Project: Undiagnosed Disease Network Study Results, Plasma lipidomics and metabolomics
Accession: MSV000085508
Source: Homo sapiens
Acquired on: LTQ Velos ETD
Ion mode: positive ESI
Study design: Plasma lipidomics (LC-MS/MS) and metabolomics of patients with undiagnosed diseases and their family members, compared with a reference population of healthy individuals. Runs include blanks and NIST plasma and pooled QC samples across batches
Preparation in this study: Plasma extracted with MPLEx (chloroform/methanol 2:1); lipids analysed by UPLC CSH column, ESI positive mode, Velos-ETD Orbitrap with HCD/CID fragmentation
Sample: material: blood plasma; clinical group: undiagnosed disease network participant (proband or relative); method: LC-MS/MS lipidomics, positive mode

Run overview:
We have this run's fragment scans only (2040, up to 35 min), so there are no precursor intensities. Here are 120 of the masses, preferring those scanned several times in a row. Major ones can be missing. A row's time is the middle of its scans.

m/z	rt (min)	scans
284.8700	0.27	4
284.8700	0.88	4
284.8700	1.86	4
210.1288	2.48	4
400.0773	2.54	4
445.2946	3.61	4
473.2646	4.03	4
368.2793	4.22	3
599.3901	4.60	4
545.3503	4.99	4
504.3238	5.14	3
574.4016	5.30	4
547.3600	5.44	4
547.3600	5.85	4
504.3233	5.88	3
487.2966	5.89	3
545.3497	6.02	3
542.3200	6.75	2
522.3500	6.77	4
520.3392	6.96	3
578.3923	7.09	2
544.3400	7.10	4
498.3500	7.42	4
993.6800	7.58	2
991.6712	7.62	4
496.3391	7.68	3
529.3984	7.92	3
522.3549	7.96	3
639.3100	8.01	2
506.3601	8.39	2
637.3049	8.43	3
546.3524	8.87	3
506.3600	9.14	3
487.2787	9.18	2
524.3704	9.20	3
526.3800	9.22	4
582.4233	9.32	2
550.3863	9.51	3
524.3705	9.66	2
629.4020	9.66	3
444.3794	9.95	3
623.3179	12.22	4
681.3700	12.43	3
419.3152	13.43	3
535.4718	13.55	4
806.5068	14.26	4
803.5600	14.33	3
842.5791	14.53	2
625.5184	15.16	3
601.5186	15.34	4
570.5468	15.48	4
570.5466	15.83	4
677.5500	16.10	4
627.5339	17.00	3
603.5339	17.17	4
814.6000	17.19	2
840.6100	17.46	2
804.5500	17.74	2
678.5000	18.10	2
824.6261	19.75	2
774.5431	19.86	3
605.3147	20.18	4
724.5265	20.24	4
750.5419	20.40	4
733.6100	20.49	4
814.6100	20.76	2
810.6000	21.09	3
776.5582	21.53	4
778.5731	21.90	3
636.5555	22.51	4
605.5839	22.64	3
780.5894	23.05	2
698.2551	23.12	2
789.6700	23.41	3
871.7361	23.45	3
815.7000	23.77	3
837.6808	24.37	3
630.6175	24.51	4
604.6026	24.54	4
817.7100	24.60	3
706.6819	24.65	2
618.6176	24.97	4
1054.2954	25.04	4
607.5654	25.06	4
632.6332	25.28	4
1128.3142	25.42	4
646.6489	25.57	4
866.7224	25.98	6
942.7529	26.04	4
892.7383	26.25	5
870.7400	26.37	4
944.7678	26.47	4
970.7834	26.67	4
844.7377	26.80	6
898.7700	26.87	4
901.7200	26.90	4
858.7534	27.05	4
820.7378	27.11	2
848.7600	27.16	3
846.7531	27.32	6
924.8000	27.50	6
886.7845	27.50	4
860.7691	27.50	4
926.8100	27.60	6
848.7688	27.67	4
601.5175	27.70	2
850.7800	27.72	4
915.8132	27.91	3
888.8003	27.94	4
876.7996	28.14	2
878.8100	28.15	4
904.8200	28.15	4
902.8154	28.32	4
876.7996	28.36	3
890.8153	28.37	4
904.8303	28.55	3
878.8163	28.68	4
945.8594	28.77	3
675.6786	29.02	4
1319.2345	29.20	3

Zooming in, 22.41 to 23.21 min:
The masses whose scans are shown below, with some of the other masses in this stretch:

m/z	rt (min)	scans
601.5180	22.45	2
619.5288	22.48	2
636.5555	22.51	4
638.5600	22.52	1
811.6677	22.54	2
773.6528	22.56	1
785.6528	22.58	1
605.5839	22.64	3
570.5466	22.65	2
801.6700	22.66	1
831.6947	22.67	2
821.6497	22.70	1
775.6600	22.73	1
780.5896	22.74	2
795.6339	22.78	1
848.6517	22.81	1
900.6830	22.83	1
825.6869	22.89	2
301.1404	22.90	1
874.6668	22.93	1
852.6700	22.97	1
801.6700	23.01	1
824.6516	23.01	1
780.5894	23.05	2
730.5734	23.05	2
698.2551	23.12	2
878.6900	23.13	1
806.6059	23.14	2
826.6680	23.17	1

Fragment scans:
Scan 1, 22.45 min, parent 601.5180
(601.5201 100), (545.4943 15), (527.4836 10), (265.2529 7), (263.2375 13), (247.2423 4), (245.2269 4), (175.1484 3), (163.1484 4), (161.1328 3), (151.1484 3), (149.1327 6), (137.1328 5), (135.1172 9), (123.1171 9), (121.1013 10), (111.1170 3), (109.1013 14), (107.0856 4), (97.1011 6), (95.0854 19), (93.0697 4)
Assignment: Tentative composition C39H69O4+.
Fragment ions: 93.0697 = C7H9+; 95.0854 = C7H11+; 97.1011 = C7H13+; 107.0856 = C8H11+; 109.1013 = C8H13+; 111.1170 = C8H15+; 121.1013 = C9H13+; 123.1171 = C9H15+; 135.1172 = C10H15+; 137.1328 = C10H17+; 149.1327 = C11H17+; 151.1484 = C11H19+; 161.1328 = C12H17+; 163.1484 = C12H19+; 175.1484 = C13H19+; 245.2269 = C18H29+; 247.2423 = C18H31+; 263.2375 = C18H31O+; 265.2529 = C18H33O+; 527.4836 = C36H63O2+ loss of C3H6O2; 545.4943 = C36H65O3+ loss of C3H4O; 601.5201 = precursor

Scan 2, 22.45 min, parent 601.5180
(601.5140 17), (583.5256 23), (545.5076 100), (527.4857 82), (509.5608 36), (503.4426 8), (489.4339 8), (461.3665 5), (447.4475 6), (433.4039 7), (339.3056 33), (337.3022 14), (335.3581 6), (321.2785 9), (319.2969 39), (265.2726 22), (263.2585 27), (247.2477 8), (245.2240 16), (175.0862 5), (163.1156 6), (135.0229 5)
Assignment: Tentative composition C39H69O4+. This scan alone may not settle the call. Some main peaks are unassigned, so the spectrum may be mixed.

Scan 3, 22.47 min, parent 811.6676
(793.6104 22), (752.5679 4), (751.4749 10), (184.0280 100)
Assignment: A weak lead: SM 42:3;O2, C47H91N2O6P, [M+H]+. This scan alone may not settle the call.
Fragment ions: 184.0280 = C8H9O3P+•

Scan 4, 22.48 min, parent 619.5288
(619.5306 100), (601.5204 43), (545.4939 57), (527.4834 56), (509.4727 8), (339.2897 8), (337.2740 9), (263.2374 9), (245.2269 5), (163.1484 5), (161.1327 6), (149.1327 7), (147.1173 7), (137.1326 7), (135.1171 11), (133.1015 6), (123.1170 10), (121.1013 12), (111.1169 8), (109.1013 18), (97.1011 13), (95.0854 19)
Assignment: Ion C39H71O5+, likely [M+H]+ of C39H70O5; structure open.
Fragment ions: 95.0854 = C7H11+; 97.1011 = C7H13+; 109.1013 = C8H13+; 111.1169 = C8H15+; 121.1013 = C9H13+; 123.1170 = C9H15+; 133.1015 = C10H13+; 135.1171 = C10H15+; 137.1326 = C10H17+; 147.1173 = C11H15+; 149.1327 = C11H17+; 161.1327 = C12H17+; 163.1484 = C12H19+; 245.2269 = C18H29+; 263.2374 = C18H31O+; 337.2740 = C21H37O3+; 339.2897 = C21H39O3+; 509.4727 = C36H61O+; 527.4834 = C36H63O2+ loss of C3H8O3; 545.4939 = C36H65O3+ loss of C3H6O2; 601.5204 = C39H69O4+ loss of H2O; 619.5306 = precursor

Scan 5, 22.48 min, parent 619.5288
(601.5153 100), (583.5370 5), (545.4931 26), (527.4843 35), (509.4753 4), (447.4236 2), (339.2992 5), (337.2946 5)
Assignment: Composition C39H71O5+; not identified further. This scan alone may not settle the call.

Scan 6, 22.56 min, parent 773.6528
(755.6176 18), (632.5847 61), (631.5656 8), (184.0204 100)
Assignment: Tentative composition C44H90N2O6P+. Some main peaks are unassigned, so the spectrum may be mixed.

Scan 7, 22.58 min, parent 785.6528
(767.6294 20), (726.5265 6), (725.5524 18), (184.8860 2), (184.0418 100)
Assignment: Tentative composition C45H90N2O6P+.

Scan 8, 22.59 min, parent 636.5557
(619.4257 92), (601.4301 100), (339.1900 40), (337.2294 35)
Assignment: Appears at about the same time as scan 4, and the two masses fit one molecule, C39H70O5, as [M+H]+ there and [M+NH4]+ here. That would make the ion C39H74NO5+.

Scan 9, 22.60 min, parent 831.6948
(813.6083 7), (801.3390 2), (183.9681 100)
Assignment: Tentative composition C47H96N2O7P+. This scan alone may not settle the call.

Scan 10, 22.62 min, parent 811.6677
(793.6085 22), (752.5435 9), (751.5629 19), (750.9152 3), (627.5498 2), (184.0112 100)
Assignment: Composition C47H92N2O6P+; not identified further. This scan alone may not settle the call.

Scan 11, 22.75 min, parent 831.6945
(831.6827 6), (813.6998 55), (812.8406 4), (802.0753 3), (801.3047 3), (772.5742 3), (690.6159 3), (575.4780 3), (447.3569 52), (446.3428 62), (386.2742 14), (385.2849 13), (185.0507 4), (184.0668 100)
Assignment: Tentative composition C47H96N2O7P+. This scan alone may not settle the call. Some main peaks are unassigned, so the spectrum may be mixed.

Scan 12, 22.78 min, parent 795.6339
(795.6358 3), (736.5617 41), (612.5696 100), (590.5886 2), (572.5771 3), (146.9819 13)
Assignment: Ion C44H89N2NaO6P+, likely [M+Na]+ of C44H89N2O6P; structure open. Class: Sphingolipids.
Fragment ions: 146.9819 = C2H5NaO4P+; 612.5696 = C39H75NNaO2+; 736.5617 = C41H80NNaO6P+ loss of C3H9N; 795.6358 = precursor

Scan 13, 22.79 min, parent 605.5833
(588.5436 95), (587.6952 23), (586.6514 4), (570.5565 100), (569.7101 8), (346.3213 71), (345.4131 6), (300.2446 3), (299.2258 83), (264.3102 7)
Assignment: Reads as inorganic or metal-containing ion. This scan alone may not settle the call.

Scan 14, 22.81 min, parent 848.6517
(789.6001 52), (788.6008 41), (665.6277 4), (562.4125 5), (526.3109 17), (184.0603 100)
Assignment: Tentative composition C50H91NO7P+. This scan alone may not settle the call.

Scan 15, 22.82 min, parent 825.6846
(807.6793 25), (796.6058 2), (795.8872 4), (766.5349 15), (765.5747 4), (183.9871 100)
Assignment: Tentative composition C48H94N2O6P+. This scan alone may not settle the call.

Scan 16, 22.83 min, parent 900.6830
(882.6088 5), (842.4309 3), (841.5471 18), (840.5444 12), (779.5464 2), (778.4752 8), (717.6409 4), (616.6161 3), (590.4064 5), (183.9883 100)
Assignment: Tentative composition C54H95NO7P+. This scan alone may not settle the call.

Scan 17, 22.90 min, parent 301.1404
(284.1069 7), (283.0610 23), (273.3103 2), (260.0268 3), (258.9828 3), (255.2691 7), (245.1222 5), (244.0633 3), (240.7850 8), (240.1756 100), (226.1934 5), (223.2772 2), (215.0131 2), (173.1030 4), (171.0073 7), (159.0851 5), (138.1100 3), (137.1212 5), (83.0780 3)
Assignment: Composition C16H22NaO4+; not identified further. Another ion of the same compound would help confirm this. Some main peaks are unassigned, so the spectrum may be mixed.

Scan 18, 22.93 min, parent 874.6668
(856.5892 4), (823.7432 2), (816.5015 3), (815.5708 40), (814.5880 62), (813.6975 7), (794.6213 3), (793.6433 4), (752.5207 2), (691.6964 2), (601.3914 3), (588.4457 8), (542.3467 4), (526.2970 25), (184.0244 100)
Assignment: Tentative composition C52H93NO7P+. This scan alone may not settle the call.

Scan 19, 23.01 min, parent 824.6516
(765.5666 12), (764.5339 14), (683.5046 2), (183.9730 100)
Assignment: Tentative composition C48H91NO7P+. This scan alone may not settle the call. Some main peaks are unassigned, so the spectrum may be mixed.

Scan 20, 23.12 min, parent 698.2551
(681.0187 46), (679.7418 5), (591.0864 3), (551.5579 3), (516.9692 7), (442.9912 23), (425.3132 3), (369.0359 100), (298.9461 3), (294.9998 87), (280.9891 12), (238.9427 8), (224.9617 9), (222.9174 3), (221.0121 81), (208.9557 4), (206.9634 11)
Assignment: Reads as siloxane background ion. This scan alone may not settle the call.

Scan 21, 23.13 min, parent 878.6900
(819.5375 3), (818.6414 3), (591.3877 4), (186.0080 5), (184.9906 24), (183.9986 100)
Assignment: Tentative composition C52H95NO7P+. The selected precursor is its M+2 isotope peak.

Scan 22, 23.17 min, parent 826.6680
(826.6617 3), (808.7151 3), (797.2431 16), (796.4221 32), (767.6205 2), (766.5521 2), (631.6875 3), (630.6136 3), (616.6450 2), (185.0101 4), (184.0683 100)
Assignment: Tentative composition C48H93NO7P+. Some main peaks are unassigned, so the spectrum may be mixed.

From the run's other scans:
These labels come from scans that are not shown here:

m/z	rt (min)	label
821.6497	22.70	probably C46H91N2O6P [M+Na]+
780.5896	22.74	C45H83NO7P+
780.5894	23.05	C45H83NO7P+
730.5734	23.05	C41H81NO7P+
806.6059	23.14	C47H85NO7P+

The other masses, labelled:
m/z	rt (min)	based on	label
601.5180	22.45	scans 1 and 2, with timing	probably [M+H-H2O]+ of the molecule that gives 619.5288 (C39H70O5)
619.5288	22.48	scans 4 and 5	probably C39H70O5 [M+H]+
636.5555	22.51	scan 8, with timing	probably [M+NH4]+ of the molecule that gives 619.5288 (C39H70O5)
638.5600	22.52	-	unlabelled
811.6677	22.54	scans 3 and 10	tentatively SM 42:3;O2, C47H91N2O6P [M+H]+
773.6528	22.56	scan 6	tentatively C44H90N2O6P+ (the spectrum may be mixed)
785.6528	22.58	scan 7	tentatively C45H90N2O6P+
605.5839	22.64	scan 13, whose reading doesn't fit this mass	unlabelled
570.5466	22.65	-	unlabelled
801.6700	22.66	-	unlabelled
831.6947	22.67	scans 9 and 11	tentatively C47H96N2O7P+
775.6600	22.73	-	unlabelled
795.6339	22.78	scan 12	probably C44H89N2O6P [M+Na]+
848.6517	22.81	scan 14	tentatively C50H91NO7P+
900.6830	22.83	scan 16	tentatively C54H95NO7P+
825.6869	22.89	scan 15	tentatively C48H94N2O6P+
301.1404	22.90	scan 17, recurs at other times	probably C16H22NaO4+ (the spectrum may be mixed) (perhaps background, or a peak's tail)
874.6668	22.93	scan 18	tentatively C52H93NO7P+
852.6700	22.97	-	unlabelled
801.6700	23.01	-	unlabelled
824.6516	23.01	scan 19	tentatively C48H91NO7P+ (the spectrum may be mixed)
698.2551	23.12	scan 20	probably a siloxane background ion
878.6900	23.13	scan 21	perhaps an isotope peak of C52H95NO7P+
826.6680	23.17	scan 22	tentatively C48H93NO7P+ (the spectrum may be mixed)

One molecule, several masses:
- At 22.48 min, 3 masses probably come from one molecule, C39H70O5: 619.5288 [M+H]+, 636.5555 [M+NH4]+ and 601.5180 [M+H-H2O]+.